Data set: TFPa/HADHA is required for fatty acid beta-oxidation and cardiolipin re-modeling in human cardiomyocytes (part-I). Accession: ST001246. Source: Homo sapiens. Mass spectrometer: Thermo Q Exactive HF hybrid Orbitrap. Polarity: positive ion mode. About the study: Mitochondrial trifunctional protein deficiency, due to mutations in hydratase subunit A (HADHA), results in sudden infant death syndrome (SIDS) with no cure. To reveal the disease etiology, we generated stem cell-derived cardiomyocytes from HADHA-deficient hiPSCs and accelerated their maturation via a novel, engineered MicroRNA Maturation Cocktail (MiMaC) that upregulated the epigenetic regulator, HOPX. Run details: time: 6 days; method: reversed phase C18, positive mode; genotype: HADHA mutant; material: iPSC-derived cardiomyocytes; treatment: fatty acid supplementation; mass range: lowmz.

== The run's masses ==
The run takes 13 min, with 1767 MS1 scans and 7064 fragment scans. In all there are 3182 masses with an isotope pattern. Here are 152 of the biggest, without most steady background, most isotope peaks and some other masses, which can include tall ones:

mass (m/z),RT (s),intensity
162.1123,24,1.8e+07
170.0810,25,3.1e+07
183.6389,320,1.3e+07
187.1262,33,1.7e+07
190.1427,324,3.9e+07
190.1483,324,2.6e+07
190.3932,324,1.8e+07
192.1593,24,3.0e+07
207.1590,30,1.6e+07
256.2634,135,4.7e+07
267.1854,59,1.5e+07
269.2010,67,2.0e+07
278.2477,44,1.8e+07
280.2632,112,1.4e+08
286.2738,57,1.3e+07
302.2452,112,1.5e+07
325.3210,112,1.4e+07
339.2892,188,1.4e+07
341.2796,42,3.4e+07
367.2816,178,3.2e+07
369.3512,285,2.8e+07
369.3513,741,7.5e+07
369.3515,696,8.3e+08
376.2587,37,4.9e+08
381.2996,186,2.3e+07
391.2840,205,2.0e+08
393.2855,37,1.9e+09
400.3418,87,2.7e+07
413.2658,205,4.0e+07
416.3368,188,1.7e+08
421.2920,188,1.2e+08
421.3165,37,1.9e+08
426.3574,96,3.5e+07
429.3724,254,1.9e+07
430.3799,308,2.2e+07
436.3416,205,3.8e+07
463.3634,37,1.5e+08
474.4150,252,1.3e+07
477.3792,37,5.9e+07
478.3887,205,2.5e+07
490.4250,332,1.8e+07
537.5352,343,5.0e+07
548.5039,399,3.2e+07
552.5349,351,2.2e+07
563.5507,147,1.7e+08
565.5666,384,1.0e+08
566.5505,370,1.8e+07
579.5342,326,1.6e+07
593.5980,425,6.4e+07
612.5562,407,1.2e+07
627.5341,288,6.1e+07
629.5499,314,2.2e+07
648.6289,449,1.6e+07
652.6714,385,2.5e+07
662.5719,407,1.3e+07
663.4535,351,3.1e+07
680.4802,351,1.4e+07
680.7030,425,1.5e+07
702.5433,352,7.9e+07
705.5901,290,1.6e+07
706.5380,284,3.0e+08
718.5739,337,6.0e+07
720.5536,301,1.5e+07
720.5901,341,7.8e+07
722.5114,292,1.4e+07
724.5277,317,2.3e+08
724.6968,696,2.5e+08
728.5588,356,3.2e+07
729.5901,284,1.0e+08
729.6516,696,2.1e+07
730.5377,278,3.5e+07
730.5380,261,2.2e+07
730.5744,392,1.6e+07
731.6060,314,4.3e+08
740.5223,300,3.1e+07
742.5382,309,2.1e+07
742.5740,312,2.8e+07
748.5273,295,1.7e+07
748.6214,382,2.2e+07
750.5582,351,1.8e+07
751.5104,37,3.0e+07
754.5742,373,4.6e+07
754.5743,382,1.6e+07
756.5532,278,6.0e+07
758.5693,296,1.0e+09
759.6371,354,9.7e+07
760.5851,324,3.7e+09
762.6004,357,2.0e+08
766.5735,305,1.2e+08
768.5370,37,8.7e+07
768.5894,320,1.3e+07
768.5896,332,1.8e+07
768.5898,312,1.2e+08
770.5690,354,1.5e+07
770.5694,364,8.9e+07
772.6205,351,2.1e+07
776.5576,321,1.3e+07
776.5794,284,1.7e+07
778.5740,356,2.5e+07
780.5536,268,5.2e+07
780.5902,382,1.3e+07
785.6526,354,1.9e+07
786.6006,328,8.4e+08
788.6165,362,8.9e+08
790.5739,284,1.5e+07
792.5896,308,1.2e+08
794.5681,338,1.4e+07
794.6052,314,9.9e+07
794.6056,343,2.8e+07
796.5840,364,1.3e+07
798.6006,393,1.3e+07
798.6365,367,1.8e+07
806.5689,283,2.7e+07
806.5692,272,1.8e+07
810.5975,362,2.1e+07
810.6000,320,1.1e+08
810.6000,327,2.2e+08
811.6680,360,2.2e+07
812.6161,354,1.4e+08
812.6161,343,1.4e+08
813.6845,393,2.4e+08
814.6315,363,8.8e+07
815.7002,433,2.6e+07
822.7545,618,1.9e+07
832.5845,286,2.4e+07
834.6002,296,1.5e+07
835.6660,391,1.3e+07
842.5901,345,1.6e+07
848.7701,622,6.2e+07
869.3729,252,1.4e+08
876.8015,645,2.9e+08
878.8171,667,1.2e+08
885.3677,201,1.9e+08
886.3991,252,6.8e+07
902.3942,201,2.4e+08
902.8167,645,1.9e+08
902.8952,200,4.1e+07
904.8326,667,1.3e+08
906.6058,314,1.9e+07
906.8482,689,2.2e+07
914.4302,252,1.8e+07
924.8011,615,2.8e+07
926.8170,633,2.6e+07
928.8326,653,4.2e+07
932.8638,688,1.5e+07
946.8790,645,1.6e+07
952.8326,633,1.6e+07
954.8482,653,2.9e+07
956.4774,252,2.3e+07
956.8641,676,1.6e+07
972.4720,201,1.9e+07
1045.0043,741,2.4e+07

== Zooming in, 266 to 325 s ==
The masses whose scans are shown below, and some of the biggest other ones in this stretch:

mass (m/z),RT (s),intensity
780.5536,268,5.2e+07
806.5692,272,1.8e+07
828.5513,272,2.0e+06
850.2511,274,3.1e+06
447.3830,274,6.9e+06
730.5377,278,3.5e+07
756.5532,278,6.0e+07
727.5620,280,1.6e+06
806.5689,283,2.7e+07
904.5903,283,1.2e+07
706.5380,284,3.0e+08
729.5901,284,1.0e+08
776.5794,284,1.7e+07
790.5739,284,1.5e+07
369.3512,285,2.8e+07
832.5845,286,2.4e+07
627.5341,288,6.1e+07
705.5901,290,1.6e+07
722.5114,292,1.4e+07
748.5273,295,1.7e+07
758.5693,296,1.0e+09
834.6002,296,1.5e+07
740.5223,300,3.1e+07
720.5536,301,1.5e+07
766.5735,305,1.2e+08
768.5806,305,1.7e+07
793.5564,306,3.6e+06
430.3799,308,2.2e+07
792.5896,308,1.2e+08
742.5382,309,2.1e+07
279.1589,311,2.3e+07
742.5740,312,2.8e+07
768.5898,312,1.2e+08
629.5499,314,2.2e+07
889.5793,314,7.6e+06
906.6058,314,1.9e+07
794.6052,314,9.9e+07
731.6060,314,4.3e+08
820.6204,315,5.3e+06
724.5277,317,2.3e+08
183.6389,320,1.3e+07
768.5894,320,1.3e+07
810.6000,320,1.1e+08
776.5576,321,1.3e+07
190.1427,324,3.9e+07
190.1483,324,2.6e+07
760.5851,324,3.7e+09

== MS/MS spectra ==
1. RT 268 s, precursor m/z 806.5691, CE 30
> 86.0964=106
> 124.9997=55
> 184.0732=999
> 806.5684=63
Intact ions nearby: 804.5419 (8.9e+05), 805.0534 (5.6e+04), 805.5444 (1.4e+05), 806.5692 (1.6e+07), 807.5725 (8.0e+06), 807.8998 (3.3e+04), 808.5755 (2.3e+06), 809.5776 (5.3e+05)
[M+H]+ of PC 38:6, C46H80NO8P.
Peaks:
  86.0964 C5H12N+
  124.9997 C2H6O4P+
  184.0732 C5H15NO4P+
  806.5684 precursor

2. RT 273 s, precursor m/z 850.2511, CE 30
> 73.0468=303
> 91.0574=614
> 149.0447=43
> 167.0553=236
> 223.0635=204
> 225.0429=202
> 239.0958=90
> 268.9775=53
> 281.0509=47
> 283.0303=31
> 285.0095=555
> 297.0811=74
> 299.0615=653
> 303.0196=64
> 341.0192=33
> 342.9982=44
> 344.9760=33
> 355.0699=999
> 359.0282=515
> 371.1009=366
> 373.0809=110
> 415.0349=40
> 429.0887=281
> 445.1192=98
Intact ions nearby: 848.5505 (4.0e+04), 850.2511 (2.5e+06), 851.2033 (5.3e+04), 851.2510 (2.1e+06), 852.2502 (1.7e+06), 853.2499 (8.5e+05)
Likely siloxane background ion.

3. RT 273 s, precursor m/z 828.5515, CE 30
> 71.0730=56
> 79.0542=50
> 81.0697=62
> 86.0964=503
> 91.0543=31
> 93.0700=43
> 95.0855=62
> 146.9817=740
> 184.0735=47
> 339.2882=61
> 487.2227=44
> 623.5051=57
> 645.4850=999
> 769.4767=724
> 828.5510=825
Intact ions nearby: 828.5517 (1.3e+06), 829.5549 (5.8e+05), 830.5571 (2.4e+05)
Elutes with scan 1, and together they fit one molecule, C46H80NO8P, as [M+H]+ there and [M+Na]+ here. That would make the ion C46H80NNaO8P+.
Peaks:
  79.0542 C6H7+
  81.0697 C6H9+
  86.0964 C5H12N+
  93.0700 C7H9+
  95.0855 C7H11+
  146.9817 C2H5NaO4P+
  487.2227 C25H37NaO6P+
  769.4767 C43H71NaO8P+
  828.5510 precursor

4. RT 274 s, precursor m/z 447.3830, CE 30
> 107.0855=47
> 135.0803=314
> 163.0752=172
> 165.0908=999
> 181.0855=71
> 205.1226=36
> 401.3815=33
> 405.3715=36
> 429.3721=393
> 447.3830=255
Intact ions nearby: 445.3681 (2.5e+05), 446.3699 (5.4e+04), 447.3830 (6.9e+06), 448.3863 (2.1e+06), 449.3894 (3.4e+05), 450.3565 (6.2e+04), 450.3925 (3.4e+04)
Tentatively Tocopherylquinone, CC1=C(C)C(=O)C(CCC(C)(O)CCCC(C)CCCC(C)CCCC(C)C)=C(C)C1=O or a related isomer (C29H50O3, [M+H]+). Class: Prenol lipids.
Peaks:
  107.0855 C8H11+
  135.0803 C9H11O+
  163.0752 C10H11O2+
  165.0908 C10H13O2+
  181.0855 C10H13O3+
  429.3721 C29H49O2+
  447.3830 precursor

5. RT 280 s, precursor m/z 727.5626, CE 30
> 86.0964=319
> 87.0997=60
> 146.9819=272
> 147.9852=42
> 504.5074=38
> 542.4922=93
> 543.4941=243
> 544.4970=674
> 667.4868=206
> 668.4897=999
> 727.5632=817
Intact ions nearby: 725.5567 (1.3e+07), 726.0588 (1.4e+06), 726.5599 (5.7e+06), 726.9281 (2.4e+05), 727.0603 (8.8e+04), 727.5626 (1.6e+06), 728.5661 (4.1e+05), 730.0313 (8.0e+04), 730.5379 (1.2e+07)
Neutral losses: C3H9N to 668.4897. By mass alone: 86.0964 C5H12N+. No confident formula. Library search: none.

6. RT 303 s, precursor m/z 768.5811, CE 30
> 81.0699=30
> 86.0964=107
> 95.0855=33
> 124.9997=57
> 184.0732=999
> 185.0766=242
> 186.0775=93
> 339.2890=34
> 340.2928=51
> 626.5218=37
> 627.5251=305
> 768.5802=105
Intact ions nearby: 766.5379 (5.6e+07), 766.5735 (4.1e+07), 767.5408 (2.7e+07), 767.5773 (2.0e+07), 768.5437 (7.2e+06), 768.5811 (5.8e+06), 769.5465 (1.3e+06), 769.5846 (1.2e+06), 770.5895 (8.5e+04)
Ion formula probably C44H81NO7P+. The selected precursor is its M+2 isotope peak. The spectrum may be mixed.

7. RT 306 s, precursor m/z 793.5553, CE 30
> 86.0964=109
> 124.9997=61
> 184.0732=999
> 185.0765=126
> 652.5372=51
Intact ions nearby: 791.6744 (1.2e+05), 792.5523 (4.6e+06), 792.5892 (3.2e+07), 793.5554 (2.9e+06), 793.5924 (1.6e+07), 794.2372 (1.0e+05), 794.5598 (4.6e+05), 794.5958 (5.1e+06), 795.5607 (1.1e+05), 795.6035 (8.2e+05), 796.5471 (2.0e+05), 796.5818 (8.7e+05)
Ion formula C45H79NO8P+; adduct and structure open. Class: Glycerophospholipids. The selected precursor is its M+1 isotope peak. The spectrum may be mixed.

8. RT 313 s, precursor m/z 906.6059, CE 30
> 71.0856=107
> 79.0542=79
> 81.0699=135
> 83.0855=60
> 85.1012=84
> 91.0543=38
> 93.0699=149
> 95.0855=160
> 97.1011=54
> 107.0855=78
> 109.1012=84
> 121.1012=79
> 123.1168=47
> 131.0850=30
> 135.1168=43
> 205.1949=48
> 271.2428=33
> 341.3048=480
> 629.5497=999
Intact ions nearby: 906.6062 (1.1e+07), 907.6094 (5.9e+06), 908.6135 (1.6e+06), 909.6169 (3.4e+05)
[M+NH4]+ of PI 38:3, C47H85O13P (rule-based lipid annotation). Sum composition; the individual chains are not resolved.
Peaks:
  71.0856 C5H11+
  79.0542 C6H7+
  81.0699 C6H9+
  83.0855 C6H11+
  85.1012 C6H13+
  93.0699 C7H9+
  95.0855 C7H11+
  97.1011 C7H13+
  107.0855 C8H11+
  109.1012 C8H13+
  121.1012 C9H13+
  123.1168 C9H15+
  135.1168 C10H15+
  205.1949 C15H25+
  341.3048 C21H41O3+
  629.5497 C41H73O4+

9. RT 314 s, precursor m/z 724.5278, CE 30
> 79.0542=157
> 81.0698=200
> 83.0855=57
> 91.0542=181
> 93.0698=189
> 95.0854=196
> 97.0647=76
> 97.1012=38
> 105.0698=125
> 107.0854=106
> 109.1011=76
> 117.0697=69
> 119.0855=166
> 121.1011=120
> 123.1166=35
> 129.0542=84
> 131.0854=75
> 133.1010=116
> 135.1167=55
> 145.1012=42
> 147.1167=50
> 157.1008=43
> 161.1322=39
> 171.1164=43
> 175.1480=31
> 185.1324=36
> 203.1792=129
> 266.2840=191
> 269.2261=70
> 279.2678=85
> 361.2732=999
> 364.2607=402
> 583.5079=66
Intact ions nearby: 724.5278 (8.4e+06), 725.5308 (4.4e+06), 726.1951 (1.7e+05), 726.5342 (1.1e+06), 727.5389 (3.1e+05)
Tentatively the lipid PE O-36:5 (C41H74NO7P, [M+H]+).
Peaks:
  79.0542 C6H7+
  81.0698 C6H9+
  83.0855 C6H11+
  91.0542 C7H7+
  93.0698 C7H9+
  95.0854 C7H11+
  97.0647 C6H9O+
  105.0698 C8H9+
  107.0854 C8H11+
  109.1011 C8H13+
  117.0697 C9H9+
  119.0855 C9H11+
  121.1011 C9H13+
  129.0542 C6H9O3+
  131.0854 C10H11+
  133.1010 C10H13+
  135.1167 C10H15+
  145.1012 C11H13+
  147.1167 C11H15+
  157.1008 C12H13+
  171.1164 C13H15+
  203.1792 C15H23+
  266.2840 C18H36N+
  269.2261 C20H29+
  279.2678 C19H35O+
  361.2732 C23H37O3+
  364.2607 C18H39NO4P+
  583.5079 C39H67O3+

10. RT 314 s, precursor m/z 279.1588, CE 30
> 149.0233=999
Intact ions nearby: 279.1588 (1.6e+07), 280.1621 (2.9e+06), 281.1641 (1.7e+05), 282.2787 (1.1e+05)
Ion C16H23O4+, likely [M+H]+ of C16H22O4; structure open. Class: Benzene and substituted derivatives.
Possible structures for C16H22O4 [M+H]+ (probability):
  Dibutyl phthalate, CCCCOC(=O)c1ccccc1C(=O)OCCCC (0.41)
  Diisobutyl phthalate, CC(C)COC(=O)c1ccccc1C(=O)OCC(C)C (0.12)
  Octyl hydrogen phthalate, CCCCCCCCOC(=O)c1ccccc1C(=O)O (0.06)
  MEHP, CCCCC(CC)COC(=O)c1ccccc1C(=O)O (0.04)
  none of these (0.37)
Peaks:
  149.0233 C8H5O3+

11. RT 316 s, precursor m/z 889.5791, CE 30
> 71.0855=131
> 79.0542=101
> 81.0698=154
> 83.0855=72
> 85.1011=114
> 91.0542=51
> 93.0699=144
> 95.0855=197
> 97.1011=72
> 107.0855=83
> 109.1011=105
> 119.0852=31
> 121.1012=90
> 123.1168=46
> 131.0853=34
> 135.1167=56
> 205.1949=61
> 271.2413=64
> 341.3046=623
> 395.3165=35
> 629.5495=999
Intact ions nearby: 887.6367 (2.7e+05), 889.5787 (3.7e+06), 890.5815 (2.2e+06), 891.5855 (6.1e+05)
Elutes with scan 8, and together they fit one molecule, C47H85O13P, as [M+NH4]+ there and [M+H]+ here. Tentatively the lipid PI 38:3 (C47H85O13P, [M+H]+).
Peaks:
  71.0855 C5H11+
  79.0542 C6H7+
  81.0698 C6H9+
  83.0855 C6H11+
  85.1011 C6H13+
  91.0542 C7H7+
  93.0699 C7H9+
  95.0855 C7H11+
  97.1011 C7H13+
  107.0855 C8H11+
  109.1011 C8H13+
  121.1012 C9H13+
  123.1168 C9H15+
  135.1167 C10H15+
  205.1949 C15H25+
  271.2413 C20H31+
  341.3046 C21H41O3+
  629.5495 C41H73O4+

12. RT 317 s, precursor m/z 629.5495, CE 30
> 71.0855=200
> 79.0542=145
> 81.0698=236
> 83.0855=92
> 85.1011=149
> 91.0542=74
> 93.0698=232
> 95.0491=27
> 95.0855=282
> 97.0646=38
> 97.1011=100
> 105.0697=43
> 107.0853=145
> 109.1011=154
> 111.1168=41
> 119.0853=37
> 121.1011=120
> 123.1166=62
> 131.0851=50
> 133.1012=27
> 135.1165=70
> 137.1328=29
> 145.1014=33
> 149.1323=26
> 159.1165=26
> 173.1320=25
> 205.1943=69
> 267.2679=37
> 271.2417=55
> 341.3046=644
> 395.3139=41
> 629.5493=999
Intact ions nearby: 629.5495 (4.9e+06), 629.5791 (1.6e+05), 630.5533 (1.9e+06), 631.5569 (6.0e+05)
Comes out with scan 8, which has this ion among its fragments, so it may be a piece formed before the scan. Without that clue: Ion formula probably C41H73O4+.
Peaks:
  71.0855 C5H11+
  79.0542 C6H7+
  81.0698 C6H9+
  83.0855 C6H11+
  85.1011 C6H13+
  91.0542 C7H7+
  93.0698 C7H9+
  95.0491 C6H7O+
  95.0855 C7H11+
  97.0646 C6H9O+
  97.1011 C7H13+
  105.0697 C8H9+
  107.0853 C8H11+
  109.1011 C8H13+
  111.1168 C8H15+
  119.0853 C9H11+
  121.1011 C9H13+
  123.1166 C9H15+
  131.0851 C10H11+
  133.1012 C10H13+
  135.1165 C10H15+
  137.1328 C10H17+
  145.1014 C11H13+
  159.1165 C12H15+
  205.1943 C15H25+
  267.2679 C18H35O+
  271.2417 C20H31+
  341.3046 C21H41O3+
  629.5493 precursor

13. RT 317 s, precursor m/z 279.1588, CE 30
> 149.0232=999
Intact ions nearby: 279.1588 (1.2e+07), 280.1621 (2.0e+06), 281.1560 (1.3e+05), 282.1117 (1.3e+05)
Tentatively Dibutyl phthalate, CCCCOC(=O)c1ccccc1C(=O)OCCCC or a related isomer (C16H22O4, [M+H]+). Class: Benzene and substituted derivatives.
Possible structures for C16H22O4 [M+H]+ (probability):
  Dibutyl phthalate, CCCCOC(=O)c1ccccc1C(=O)OCCCC (0.44)
  Diisobutyl phthalate, CC(C)COC(=O)c1ccccc1C(=O)OCC(C)C (0.06)
  Octyl hydrogen phthalate, CCCCCCCCOC(=O)c1ccccc1C(=O)O (0.05)
  none of these (0.45)
Peaks:
  149.0232 C8H5O3+

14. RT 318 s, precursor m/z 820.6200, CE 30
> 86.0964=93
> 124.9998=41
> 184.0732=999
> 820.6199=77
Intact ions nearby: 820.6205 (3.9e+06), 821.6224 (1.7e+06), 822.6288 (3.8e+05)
Ion C48H87NO7P+, likely [M+H]+ of C48H86NO7P; structure open. Class: Glycerophospholipids.
Peaks:
  86.0964 C5H12N+
  124.9998 C2H6O4P+
  184.0732 C5H15NO4P+
  820.6199 precursor

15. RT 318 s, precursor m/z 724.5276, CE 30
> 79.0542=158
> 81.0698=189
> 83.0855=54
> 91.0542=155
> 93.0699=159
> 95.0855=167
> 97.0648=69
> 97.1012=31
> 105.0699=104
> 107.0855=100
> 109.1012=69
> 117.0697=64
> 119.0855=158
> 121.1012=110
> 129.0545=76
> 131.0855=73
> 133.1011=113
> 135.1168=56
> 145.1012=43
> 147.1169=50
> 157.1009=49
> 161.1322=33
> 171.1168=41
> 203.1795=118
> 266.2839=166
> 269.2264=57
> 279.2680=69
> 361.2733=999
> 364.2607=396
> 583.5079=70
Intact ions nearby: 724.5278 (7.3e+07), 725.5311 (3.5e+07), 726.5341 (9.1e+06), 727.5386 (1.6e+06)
Tentatively the lipid PE O-36:5 (C41H74NO7P, [M+H]+).
Peaks:
  79.0542 C6H7+
  81.0698 C6H9+
  83.0855 C6H11+
  91.0542 C7H7+
  93.0699 C7H9+
  95.0855 C7H11+
  97.0648 C6H9O+
  105.0699 C8H9+
  107.0855 C8H11+
  109.1012 C8H13+
  117.0697 C9H9+
  119.0855 C9H11+
  121.1012 C9H13+
  129.0545 C6H9O3+
  131.0855 C10H11+
  133.1011 C10H13+
  135.1168 C10H15+
  145.1012 C11H13+
  147.1169 C11H15+
  157.1009 C12H13+
  171.1168 C13H15+
  203.1795 C15H23+
  266.2839 C18H36N+
  269.2264 C20H29+
  279.2680 C19H35O+
  361.2733 C23H37O3+
  364.2607 C18H39NO4P+
  583.5079 C39H67O3+

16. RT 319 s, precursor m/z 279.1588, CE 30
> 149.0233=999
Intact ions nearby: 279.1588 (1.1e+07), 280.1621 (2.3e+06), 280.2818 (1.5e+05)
Tentatively Dibutyl phthalate, CCCCOC(=O)c1ccccc1C(=O)OCCCC or a related isomer (C16H22O4, [M+H]+). Class: Benzene and substituted derivatives.
Possible structures for C16H22O4 [M+H]+ (probability):
  Dibutyl phthalate, CCCCOC(=O)c1ccccc1C(=O)OCCCC (0.44)
  Diisobutyl phthalate, CC(C)COC(=O)c1ccccc1C(=O)OCC(C)C (0.07)
  Octyl hydrogen phthalate, CCCCCCCCOC(=O)c1ccccc1C(=O)O (0.05)
  MEHP, CCCCC(CC)COC(=O)c1ccccc1C(=O)O (0.04)
  none of these (0.40)
Peaks:
  149.0233 C8H5O3+

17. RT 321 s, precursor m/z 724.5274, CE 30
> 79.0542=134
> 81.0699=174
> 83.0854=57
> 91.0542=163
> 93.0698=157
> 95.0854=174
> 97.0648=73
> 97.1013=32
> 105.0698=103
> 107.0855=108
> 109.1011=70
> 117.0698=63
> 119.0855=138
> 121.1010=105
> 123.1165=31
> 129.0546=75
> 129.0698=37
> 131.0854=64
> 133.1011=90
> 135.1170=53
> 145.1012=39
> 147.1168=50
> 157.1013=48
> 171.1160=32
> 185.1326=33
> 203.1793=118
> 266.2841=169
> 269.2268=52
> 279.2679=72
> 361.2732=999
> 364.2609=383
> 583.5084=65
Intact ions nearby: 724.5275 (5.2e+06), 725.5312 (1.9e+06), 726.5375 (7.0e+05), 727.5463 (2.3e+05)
Tentatively the lipid PE O-36:5 (C41H74NO7P, [M+H]+).
Peaks:
  79.0542 C6H7+
  81.0699 C6H9+
  83.0854 C6H11+
  91.0542 C7H7+
  93.0698 C7H9+
  95.0854 C7H11+
  97.0648 C6H9O+
  105.0698 C8H9+
  107.0855 C8H11+
  109.1011 C8H13+
  117.0698 C9H9+
  119.0855 C9H11+
  121.1010 C9H13+
  129.0546 C6H9O3+
  131.0854 C10H11+
  133.1011 C10H13+
  135.1170 C10H15+
  147.1168 C11H15+
  157.1013 C12H13+
  203.1793 C15H23+
  266.2841 C18H36N+
  269.2268 C20H29+
  279.2679 C19H35O+
  361.2732 C23H37O3+
  364.2609 C18H39NO4P+
  583.5084 C39H67O3+

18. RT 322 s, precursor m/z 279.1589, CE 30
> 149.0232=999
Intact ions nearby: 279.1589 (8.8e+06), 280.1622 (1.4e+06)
Tentatively Dibutyl phthalate, CCCCOC(=O)c1ccccc1C(=O)OCCCC or a related isomer (C16H22O4, [M+H]+). Class: Benzene and substituted derivatives.
Possible structures for C16H22O4 [M+H]+ (probability):
  Dibutyl phthalate, CCCCOC(=O)c1ccccc1C(=O)OCCCC (0.44)
  Diisobutyl phthalate, CC(C)COC(=O)c1ccccc1C(=O)OCC(C)C (0.06)
  Octyl hydrogen phthalate, CCCCCCCCOC(=O)c1ccccc1C(=O)O (0.05)
  MEHP, CCCCC(CC)COC(=O)c1ccccc1C(=O)O (0.04)
  none of these (0.41)
Peaks:
  149.0232 C8H5O3+

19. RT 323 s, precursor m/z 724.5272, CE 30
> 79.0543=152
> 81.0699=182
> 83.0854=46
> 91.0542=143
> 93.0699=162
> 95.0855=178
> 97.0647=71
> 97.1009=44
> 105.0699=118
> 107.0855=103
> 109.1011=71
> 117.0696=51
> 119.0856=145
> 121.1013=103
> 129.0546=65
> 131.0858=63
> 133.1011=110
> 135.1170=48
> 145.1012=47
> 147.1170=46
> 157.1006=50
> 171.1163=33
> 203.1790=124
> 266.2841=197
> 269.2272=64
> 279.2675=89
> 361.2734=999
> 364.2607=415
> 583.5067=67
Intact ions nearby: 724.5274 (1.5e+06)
Tentatively the lipid PE O-36:5 (C41H74NO7P, [M+H]+).
Peaks:
  79.0543 C6H7+
  81.0699 C6H9+
  83.0854 C6H11+
  91.0542 C7H7+
  93.0699 C7H9+
  95.0855 C7H11+
  97.0647 C6H9O+
  97.1009 C7H13+
  105.0699 C8H9+
  107.0855 C8H11+
  109.1011 C8H13+
  117.0696 C9H9+
  119.0856 C9H11+
  121.1013 C9H13+
  129.0546 C6H9O3+
  131.0858 C10H11+
  133.1011 C10H13+
  135.1170 C10H15+
  145.1012 C11H13+
  147.1170 C11H15+
  157.1006 C12H13+
  203.1790 C15H23+
  266.2841 C18H36N+
  269.2272 C20H29+
  279.2675 C19H35O+
  361.2734 C23H37O3+
  364.2607 C18H39NO4P+
  583.5067 C39H67O3+

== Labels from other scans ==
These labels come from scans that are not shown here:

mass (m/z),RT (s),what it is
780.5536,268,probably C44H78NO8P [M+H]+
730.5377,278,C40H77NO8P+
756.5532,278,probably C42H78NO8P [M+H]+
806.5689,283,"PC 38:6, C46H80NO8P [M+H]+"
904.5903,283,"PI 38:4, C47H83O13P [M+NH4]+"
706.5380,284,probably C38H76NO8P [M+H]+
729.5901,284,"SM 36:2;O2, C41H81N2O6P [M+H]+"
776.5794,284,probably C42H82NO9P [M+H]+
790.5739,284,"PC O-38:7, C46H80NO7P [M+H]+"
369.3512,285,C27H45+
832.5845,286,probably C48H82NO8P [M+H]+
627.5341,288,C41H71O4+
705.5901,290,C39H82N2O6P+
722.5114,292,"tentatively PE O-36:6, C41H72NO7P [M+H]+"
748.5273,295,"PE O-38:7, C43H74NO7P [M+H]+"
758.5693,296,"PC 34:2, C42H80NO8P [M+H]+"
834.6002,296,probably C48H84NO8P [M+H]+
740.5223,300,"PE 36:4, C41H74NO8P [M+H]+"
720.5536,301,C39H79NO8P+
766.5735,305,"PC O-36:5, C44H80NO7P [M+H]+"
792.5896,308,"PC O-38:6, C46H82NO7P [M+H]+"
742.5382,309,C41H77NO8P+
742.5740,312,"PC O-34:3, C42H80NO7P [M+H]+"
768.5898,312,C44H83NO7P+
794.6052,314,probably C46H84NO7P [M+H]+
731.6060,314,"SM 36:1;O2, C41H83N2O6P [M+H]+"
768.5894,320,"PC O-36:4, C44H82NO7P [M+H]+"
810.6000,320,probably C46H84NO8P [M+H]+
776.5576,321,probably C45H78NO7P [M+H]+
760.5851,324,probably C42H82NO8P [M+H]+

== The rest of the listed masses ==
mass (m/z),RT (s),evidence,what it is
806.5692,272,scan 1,"PC 38:6, C46H80NO8P [M+H]+"
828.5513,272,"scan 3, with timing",probably [M+Na]+ of the molecule that gives 806.5692 (PC 38:6)
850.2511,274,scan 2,probably a siloxane background ion
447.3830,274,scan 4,"tentatively Tocopherylquinone or an isomer, C29H50O3 [M+H]+"
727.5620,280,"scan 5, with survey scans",probably an isotope peak of 725.5566
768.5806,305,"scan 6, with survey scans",probably an isotope peak of 766.5735
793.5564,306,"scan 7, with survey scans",probably an isotope peak of 792.5535
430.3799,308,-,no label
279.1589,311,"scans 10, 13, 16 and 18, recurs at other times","tentatively Dibutyl phthalate or an isomer, C16H22O4 [M+H]+, usually a lab contaminant (perhaps background, or a peak's tail)"
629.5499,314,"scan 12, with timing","C41H73O4+, probably an in-source fragment of the molecule that gives 906.6058 (PI 38:3)"
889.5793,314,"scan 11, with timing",probably [M+H]+ of the molecule that gives 906.6058 (PI 38:3)
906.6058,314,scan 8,"PI 38:3, C47H85O13P [M+NH4]+"
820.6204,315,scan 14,probably C48H86NO7P [M+H]+
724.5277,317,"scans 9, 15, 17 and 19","tentatively PE O-36:5, C41H74NO7P [M+H]+"
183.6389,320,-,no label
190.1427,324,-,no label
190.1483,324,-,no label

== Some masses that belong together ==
- At 272 s, 2 masses probably come from one molecule, PC 38:6 (C46H80NO8P): 806.5692 [M+H]+ and 828.5513 [M+Na]+.
- At 314 s, 3 masses probably come from one molecule, PI 38:3 (C47H85O13P): 906.6058 [M+NH4]+, 889.5793 [M+H]+ and 629.5499 fragment.